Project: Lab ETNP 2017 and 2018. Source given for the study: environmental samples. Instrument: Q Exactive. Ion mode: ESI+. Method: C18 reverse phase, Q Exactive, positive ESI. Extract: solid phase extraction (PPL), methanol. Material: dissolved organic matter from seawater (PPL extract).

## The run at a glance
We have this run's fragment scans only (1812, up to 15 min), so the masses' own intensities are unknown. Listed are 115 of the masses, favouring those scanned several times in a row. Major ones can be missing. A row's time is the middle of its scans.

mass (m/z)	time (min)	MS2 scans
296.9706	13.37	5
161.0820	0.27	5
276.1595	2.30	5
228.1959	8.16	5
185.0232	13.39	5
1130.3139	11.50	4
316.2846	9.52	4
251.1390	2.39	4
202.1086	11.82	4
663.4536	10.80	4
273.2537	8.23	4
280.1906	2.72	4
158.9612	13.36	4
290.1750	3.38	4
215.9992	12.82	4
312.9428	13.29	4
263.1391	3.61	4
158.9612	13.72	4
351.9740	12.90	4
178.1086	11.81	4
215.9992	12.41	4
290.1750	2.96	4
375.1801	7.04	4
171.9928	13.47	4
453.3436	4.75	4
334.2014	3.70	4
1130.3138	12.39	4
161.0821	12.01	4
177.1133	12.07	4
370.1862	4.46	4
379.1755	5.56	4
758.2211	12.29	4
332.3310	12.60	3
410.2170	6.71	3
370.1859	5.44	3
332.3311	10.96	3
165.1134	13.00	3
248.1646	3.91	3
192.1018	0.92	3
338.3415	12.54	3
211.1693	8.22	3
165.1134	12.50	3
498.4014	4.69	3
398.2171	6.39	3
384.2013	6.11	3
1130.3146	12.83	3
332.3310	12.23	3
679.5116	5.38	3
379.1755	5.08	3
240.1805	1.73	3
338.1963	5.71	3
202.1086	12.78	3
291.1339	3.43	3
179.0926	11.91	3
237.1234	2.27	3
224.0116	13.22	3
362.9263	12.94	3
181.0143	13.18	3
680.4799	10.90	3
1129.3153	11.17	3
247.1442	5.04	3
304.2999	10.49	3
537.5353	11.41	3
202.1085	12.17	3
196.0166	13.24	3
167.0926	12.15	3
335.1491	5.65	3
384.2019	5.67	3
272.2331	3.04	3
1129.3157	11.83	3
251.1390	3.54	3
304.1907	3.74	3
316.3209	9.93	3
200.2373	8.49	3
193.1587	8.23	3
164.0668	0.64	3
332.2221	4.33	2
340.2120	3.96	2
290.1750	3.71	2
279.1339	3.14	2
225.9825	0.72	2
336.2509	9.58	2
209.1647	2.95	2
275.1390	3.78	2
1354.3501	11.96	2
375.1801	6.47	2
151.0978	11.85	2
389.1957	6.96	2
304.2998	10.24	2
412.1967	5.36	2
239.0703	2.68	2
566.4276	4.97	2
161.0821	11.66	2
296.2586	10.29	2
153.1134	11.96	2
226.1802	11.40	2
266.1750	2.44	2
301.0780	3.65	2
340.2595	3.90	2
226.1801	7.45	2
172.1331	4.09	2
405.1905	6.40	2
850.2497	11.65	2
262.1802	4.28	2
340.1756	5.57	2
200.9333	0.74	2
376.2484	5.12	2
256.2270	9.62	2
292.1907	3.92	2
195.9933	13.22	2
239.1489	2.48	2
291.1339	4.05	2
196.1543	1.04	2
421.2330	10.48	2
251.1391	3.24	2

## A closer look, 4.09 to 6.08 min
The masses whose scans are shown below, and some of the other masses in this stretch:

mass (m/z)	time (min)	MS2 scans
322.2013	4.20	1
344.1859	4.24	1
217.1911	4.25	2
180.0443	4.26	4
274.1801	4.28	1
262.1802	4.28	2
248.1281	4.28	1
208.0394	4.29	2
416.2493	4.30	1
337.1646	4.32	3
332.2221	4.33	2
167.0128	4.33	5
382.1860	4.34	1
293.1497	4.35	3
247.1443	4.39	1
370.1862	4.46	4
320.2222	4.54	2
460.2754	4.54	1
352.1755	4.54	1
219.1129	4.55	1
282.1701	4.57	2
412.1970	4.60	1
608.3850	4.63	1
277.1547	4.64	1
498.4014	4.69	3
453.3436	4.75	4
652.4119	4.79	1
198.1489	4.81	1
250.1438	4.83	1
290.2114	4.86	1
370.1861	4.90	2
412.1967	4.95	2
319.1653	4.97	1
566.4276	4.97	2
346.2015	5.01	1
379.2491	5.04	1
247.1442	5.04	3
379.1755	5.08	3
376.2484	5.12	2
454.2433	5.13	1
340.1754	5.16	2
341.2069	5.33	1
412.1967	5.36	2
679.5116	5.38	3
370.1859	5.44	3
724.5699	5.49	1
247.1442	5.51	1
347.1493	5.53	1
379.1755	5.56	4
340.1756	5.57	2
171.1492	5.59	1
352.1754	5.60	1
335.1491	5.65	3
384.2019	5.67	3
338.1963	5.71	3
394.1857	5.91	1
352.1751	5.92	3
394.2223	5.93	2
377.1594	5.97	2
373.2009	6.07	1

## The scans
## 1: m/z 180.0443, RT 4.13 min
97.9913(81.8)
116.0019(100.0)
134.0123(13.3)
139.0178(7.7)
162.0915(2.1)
Probably not a sample metabolite as such: calcium adduct ion, CaC6H10N3O+.

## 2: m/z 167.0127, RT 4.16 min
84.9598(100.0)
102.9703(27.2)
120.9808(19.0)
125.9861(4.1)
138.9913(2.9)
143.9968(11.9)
Reads as inorganic or metal-containing ion.

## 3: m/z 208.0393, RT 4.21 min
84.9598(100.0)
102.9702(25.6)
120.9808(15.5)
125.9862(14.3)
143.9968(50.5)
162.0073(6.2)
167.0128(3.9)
Probably not a sample metabolite as such: calcium adduct ion, CaC7H10N3O2+.

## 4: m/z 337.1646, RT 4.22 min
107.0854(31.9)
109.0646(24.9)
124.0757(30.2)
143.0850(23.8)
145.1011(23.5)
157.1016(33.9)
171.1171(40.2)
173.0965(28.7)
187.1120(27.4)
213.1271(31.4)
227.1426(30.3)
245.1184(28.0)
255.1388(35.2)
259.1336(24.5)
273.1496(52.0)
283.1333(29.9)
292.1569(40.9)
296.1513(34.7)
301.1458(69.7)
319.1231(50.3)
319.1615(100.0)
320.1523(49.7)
Likely formula C18H24O6 ([M+H]+, ion C18H25O6+).
Assigned peaks: 107.0854: C8H11+; 109.0646: C7H9O+; 143.0850: C11H11+; 145.1011: C11H13+; 157.1016: C12H13+; 171.1171: C13H15+; 173.0965: C12H13O+; 187.1120: C13H15O+; 213.1271: C15H17O+; 227.1426: C16H19O+; 255.1388: C17H19O2+; 259.1336: C16H19O3+ (loss of C2H6O3); 273.1496: C17H21O3+ (loss of CH2O2 + H2O); 283.1333: C18H19O3+ (loss of 3 H2O)

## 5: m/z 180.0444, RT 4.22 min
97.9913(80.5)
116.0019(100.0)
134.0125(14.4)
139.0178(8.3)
Probably not a sample metabolite as such: calcium adduct ion, CaC6H10N3O+.

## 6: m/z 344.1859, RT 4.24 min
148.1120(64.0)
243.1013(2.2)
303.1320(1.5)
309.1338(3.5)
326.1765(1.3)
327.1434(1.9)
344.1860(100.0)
Ion formula probably C20H26NO4+.
Assigned peaks: 148.1120: C10H14N+; 344.1860: precursor

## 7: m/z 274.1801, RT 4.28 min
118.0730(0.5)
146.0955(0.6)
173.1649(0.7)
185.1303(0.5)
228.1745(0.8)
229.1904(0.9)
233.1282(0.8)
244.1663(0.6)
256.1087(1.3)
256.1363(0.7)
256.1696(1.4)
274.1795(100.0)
Ion formula probably C17H24NO2+.

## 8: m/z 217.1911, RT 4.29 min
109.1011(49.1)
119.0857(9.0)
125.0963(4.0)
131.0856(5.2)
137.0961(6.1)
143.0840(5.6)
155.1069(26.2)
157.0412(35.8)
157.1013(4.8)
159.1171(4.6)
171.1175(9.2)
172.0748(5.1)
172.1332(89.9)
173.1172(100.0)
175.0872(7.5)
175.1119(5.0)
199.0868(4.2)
Losses from the precursor: C2H7N to 172.1332. By mass alone: 172.1332 C9H18NO2+, 109.1011 C8H13+. No formula scored well. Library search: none.

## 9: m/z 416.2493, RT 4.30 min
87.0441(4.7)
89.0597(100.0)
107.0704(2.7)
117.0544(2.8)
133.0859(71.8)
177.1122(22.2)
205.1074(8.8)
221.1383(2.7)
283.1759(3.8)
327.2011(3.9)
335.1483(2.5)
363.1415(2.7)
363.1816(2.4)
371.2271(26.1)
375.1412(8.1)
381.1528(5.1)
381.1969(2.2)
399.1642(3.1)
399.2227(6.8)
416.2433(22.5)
Likely formula C17H34O10 ([M+NH4]+, ion C17H38NO10+).
Chance of each structure for C17H34O10 [M+NH4]+: O=COCCOCCOCCOCCOCCOCCOCCOCCO (in silico): 0.20; not listed: 0.80
Assigned peaks: 87.0441: C4H7O2+; 89.0597: C4H9O2+; 133.0859: C6H13O3+; 177.1122: C8H17O4+; 205.1074: C9H17O5+; 371.2271: C16H35O9+ (loss of CH3NO); 399.2227: C17H35O10+ (loss of NH3)

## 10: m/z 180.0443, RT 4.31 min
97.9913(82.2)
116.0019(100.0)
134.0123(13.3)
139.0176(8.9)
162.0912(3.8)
Probably not a sample metabolite as such: calcium adduct ion, CaC6H10N3O+.

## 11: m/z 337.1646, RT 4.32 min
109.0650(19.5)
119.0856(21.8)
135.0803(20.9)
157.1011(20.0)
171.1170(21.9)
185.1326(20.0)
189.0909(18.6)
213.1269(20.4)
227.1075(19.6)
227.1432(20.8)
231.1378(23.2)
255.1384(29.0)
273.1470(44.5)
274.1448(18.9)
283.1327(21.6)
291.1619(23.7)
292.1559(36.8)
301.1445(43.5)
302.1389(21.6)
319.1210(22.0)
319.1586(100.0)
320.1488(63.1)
Losses from the precursor: 2 H2O to 301.1445, 3 H2O to 283.1327, C6H12O6 to 157.1011. By mass alone: 171.1170 C13H15+, 157.1011 C12H13+, 135.0803 C9H11O+, 119.0856 C9H11+, 109.0650 C7H9O+. No formula scored well. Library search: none.

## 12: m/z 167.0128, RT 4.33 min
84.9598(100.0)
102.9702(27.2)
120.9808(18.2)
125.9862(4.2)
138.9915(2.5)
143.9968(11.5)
Reads as inorganic or metal-containing ion.

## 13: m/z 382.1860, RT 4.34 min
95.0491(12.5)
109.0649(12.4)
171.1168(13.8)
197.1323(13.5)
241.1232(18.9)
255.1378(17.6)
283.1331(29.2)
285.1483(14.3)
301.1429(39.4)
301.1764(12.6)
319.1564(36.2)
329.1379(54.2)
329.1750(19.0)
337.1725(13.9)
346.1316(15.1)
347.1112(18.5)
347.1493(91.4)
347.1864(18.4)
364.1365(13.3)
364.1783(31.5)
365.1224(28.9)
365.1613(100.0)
Likely formula C19H24O7 ([M+NH4]+, ion C19H28NO7+).
Assigned peaks: 95.0491: C6H7O+; 109.0649: C7H9O+; 171.1168: C13H15+; 197.1323: C15H17+; 241.1232: C16H17O2+; 255.1378: C17H19O2+; 283.1331: C18H19O3+; 285.1483: C18H21O3+; 301.1429: C18H21O4+; 329.1379: C19H21O5+ (loss of 2 H2O + NH3); 347.1493: C19H23O6+ (loss of H2O + NH3)

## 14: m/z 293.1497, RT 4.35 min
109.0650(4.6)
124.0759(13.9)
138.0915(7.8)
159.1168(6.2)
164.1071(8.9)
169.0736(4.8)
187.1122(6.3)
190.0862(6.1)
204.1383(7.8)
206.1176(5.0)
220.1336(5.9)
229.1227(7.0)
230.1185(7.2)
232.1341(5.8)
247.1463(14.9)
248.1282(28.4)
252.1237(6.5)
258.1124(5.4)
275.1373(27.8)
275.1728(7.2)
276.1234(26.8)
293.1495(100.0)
Likely formula C15H20N2O4 ([M+H]+, ion C15H21N2O4+).
Chance of each structure for C15H20N2O4 [M+H]+: Bripiodionen, CC(C)C1OC(=C2C(=O)C(CC(N)=O)N=C2O)C=CC1C: 0.17; Epiderstatin, CC1CC(C)C(O)=NC1=CC(=O)CC1CC(=O)N=C(O)C1: 0.09; not listed: 0.74
Assigned peaks: 109.0650: C7H9O+; 124.0759: C7H10NO+; 138.0915: C8H12NO+; 159.1168: C12H15+; 164.1071: C10H14NO+; 169.0736: C8H11NO3+•; 187.1122: C13H15O+; 190.0862: C11H12NO2+; 204.1383: C13H18NO+ (loss of C2H3NO3); 206.1176: C12H16NO2+ (loss of C3H5NO2); 220.1336: C13H18NO2+ (loss of C2H3NO2); 230.1185: C14H16NO2+ (loss of CH5NO2); 232.1341: C14H18NO2+ (loss of CH3NO2); 248.1282: C14H18NO3+ (loss of CH3NO); 252.1237: C13H18NO4+ (loss of C2H3N); 258.1124: C15H16NO3+ (loss of H2O + NH3); 276.1234: C15H18NO4+ (loss of NH3); 293.1495: precursor

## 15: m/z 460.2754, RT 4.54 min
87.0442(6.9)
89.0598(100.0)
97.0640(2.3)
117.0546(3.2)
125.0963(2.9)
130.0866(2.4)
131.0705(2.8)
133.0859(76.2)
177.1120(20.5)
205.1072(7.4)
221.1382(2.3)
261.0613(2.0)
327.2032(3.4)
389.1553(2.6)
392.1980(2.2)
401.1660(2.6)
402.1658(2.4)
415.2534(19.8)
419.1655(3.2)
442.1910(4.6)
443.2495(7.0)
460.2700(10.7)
Likely formula C19H38O11 ([M+NH4]+, ion C19H42NO11+). Likely class: Carboxylic acids and derivatives.
Chance of each structure for C19H38O11 [M+NH4]+: O=COCCOCCOCCOCCOCCOCCOCCOCCOCCO (in silico): 0.18; O=C(O)CCOCCOCCOCCOCCOCCOCCOCCOCCO: 0.12; not listed: 0.70
Assigned peaks: 87.0442: C4H7O2+; 89.0598: C4H9O2+; 133.0859: C6H13O3+; 177.1120: C8H17O4+; 205.1072: C9H17O5+; 415.2534: C18H39O10+ (loss of CH3NO); 443.2495: C19H39O11+ (loss of NH3); 460.2700: precursor

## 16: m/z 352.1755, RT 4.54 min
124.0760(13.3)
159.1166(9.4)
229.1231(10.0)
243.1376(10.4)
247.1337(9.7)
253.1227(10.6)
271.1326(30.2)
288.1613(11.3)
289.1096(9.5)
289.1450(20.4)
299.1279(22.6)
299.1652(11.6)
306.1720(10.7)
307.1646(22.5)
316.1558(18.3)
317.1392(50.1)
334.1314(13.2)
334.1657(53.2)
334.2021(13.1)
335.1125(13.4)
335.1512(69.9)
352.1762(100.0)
Ion formula C18H26NO6+; adduct and structure open.
Assigned peaks: 159.1166: C12H15+; 229.1231: C15H17O2+; 243.1376: C16H19O2+; 247.1337: C15H19O3+; 253.1227: C17H17O2+; 271.1326: C17H19O3+; 299.1279: C18H19O4+ (loss of 2 H2O + NH3); 317.1392: C18H21O5+ (loss of H2O + NH3); 334.1657: C18H24NO5+ (loss of H2O); 352.1762: precursor

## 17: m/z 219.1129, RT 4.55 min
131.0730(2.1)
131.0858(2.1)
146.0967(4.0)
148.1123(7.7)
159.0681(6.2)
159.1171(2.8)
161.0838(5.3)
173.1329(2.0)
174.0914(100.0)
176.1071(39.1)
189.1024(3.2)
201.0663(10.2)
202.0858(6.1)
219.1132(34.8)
Likely formula C12H14N2O2 ([M+H]+, ion C12H15N2O2+).
Assigned peaks: 146.0967: C10H12N+ (loss of C2H3NO2); 148.1123: C10H14N+ (loss of C2HNO2); 174.0914: C11H12NO+ (loss of CH3NO); 176.1071: C11H14NO+ (loss of HNCO); 202.0858: C12H12NO2+ (loss of NH3); 219.1132: precursor

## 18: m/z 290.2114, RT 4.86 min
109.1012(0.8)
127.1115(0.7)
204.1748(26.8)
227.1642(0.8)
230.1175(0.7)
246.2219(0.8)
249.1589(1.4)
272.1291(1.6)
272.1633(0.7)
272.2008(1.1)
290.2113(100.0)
Ion formula C18H28NO2+; adduct and structure open.
Assigned peaks: 204.1748: C14H22N+ (loss of C4H6O2); 272.2008: C18H26NO+ (loss of H2O); 290.2113: precursor

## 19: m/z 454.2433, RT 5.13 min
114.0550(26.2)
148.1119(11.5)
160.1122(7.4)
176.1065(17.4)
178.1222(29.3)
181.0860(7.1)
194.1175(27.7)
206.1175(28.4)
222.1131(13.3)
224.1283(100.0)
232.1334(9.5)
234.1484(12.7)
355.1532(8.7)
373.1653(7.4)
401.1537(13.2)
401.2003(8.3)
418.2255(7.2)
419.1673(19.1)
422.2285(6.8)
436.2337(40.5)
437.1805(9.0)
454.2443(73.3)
Ion formula C23H36NO8+; adduct and structure open.
Assigned peaks: 114.0550: C5H8NO2+; 148.1119: C10H14N+; 160.1122: C11H14N+; 176.1065: C11H14NO+; 178.1222: C11H16NO+; 181.0860: C10H13O3+; 194.1175: C11H16NO2+; 206.1175: C12H16NO2+; 222.1131: C12H16NO3+; 224.1283: C12H18NO3+; 232.1334: C14H18NO2+; 234.1484: C14H20NO2+; 355.1532: C21H23O5+; 373.1653: C21H25O6+; 436.2337: C23H34NO7+ (loss of H2O); 454.2443: precursor

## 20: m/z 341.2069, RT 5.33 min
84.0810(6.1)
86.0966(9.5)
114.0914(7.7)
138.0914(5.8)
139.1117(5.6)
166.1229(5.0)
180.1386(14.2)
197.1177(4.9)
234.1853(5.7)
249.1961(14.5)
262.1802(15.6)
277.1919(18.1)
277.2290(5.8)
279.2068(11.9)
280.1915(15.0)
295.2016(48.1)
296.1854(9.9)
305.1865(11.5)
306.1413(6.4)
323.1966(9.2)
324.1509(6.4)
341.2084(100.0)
Likely formula C17H28N2O5 ([M+H]+, ion C17H29N2O5+).
Assigned peaks: 84.0810: C5H10N+; 86.0966: C5H12N+; 114.0914: C6H12NO+; 138.0914: C8H12NO+; 139.1117: C9H15O+; 166.1229: C10H16NO+; 180.1386: C11H18NO+; 197.1177: C11H17O3+; 234.1853: C15H24NO+; 249.1961: C15H25N2O+ (loss of C2H4O4); 262.1802: C16H24NO2+ (loss of CH5NO3); 277.1919: C16H25N2O2+ (loss of CH2O2 + H2O); 279.2068: C16H27N2O2+ (loss of CH2O3); 280.1915: C16H26NO3+ (loss of CH3NO2); 295.2016: C16H27N2O3+ (loss of CH2O2); 296.1854: C16H26NO4+ (loss of CH3NO); 305.1865: C17H25N2O3+ (loss of 2 H2O); 323.1966: C17H27N2O4+ (loss of H2O); 341.2084: precursor

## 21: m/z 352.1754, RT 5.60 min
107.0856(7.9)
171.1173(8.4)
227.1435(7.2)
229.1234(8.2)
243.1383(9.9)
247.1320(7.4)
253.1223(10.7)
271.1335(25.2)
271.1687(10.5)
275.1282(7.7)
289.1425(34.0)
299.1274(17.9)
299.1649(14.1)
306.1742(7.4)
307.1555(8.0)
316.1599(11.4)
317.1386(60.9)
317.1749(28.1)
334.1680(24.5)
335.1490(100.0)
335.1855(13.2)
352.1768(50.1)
Ion formula C18H26NO6+; adduct and structure open.
Assigned peaks: 107.0856: C8H11+; 171.1173: C13H15+; 227.1435: C16H19O+; 243.1383: C16H19O2+; 247.1320: C15H19O3+; 253.1223: C17H17O2+; 271.1335: C17H19O3+; 275.1282: C16H19O4+ (loss of C2H7NO2); 289.1425: C17H21O4+ (loss of CH5NO2); 299.1274: C18H19O4+ (loss of 2 H2O + NH3); 317.1386: C18H21O5+ (loss of H2O + NH3); 335.1490: C18H23O6+ (loss of NH3); 352.1768: precursor

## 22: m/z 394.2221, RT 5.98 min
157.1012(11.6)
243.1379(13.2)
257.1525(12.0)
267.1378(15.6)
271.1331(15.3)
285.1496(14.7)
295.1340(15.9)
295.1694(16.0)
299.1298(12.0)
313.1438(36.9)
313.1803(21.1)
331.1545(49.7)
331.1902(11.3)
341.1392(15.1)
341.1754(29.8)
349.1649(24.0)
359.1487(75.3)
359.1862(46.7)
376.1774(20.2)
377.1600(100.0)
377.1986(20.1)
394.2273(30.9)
Likely formula C21H28O6 ([M+NH4]+, ion C21H32NO6+).
Assigned peaks: 157.1012: C12H13+; 243.1379: C16H19O2+; 267.1378: C18H19O2+; 285.1496: C18H21O3+; 295.1340: C19H19O3+; 295.1694: C20H23O2+; 313.1438: C19H21O4+; 313.1803: C20H25O3+; 331.1545: C19H23O5+; 331.1902: C20H27O4+ (loss of CH5NO2); 341.1754: C21H25O4+ (loss of 2 H2O + NH3); 349.1649: C19H25O6+ (loss of C2H7N); 359.1862: C21H27O5+ (loss of H2O + NH3)

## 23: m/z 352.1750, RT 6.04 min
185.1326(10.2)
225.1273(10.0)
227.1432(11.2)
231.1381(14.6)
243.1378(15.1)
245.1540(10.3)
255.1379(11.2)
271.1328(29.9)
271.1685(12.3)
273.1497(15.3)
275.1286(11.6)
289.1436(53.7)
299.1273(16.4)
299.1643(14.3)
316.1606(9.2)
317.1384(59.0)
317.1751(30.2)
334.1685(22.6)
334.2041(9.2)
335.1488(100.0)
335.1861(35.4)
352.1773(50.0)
Ion formula C18H26NO6+; adduct and structure open.
Assigned peaks: 185.1326: C14H17+; 225.1273: C16H17O+; 227.1432: C16H19O+; 231.1381: C15H19O2+; 243.1378: C16H19O2+; 245.1540: C16H21O2+; 255.1379: C17H19O2+; 271.1328: C17H19O3+; 275.1286: C16H19O4+ (loss of C2H7NO2); 289.1436: C17H21O4+ (loss of CH5NO2); 299.1273: C18H19O4+ (loss of 2 H2O + NH3); 317.1384: C18H21O5+ (loss of H2O + NH3); 335.1488: C18H23O6+ (loss of NH3); 352.1773: precursor

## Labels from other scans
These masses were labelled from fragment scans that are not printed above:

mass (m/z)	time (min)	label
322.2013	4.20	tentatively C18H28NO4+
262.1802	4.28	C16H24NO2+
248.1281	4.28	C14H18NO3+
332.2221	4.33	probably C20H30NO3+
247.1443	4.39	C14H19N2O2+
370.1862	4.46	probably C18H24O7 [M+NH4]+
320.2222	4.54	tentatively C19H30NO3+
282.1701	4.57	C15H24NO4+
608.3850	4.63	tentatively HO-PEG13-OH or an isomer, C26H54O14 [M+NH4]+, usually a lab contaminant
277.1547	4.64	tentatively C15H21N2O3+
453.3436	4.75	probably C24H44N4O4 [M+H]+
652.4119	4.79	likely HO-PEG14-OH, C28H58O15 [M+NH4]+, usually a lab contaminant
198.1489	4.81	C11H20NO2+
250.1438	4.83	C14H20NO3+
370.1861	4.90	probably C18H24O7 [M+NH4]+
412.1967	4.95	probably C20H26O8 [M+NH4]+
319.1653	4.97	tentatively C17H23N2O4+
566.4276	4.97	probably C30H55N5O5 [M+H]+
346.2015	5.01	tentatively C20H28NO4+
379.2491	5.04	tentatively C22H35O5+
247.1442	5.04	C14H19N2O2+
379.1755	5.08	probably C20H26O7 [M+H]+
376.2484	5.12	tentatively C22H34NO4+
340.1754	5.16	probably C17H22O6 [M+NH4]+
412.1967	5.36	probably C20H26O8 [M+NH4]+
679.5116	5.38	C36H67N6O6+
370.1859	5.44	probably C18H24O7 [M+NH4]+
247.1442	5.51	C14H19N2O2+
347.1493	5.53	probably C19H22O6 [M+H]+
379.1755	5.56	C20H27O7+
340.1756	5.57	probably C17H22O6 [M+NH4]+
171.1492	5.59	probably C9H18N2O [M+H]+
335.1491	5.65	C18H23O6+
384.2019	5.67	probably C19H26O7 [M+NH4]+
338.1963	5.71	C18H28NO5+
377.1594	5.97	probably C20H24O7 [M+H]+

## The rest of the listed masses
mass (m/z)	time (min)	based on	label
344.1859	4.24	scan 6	tentatively C20H26NO4+
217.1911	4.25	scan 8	unassigned
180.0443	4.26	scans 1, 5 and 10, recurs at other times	probably a calcium adduct ion (perhaps background, or a peak's tail)
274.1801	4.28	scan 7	tentatively C17H24NO2+
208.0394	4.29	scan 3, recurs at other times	probably a calcium adduct ion (perhaps background, or a peak's tail)
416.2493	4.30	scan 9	probably C17H34O10 [M+NH4]+
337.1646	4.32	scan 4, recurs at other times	probably C18H24O6 [M+H]+ (perhaps background, or a peak's tail)
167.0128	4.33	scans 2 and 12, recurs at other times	probably an inorganic or metal-containing ion (perhaps background, or a peak's tail)
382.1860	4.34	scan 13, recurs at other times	probably C19H24O7 [M+NH4]+ (perhaps background, or a peak's tail)
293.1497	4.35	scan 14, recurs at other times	probably C15H20N2O4 [M+H]+ (perhaps background, or a peak's tail)
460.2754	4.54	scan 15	probably C19H38O11 [M+NH4]+
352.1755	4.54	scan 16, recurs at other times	C18H26NO6+ (perhaps background, or a peak's tail)
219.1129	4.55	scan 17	probably C12H14N2O2 [M+H]+
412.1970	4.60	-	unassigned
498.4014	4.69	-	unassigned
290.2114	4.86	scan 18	C18H28NO2+
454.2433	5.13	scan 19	C23H36NO8+
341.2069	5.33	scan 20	probably C17H28N2O5 [M+H]+
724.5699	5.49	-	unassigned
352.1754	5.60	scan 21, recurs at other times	C18H26NO6+ (perhaps background, or a peak's tail)
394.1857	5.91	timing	probably [M+NH4]+ of the molecule that gives 377.1594 (C20H24O7)
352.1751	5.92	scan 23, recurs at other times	C18H26NO6+ (perhaps background, or a peak's tail)
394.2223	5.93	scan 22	probably C21H28O6 [M+NH4]+
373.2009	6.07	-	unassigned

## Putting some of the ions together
- At 5.97 min, 2 masses probably come from one molecule, C20H24O7: 377.1594 [M+H]+ and 394.1857 [M+NH4]+.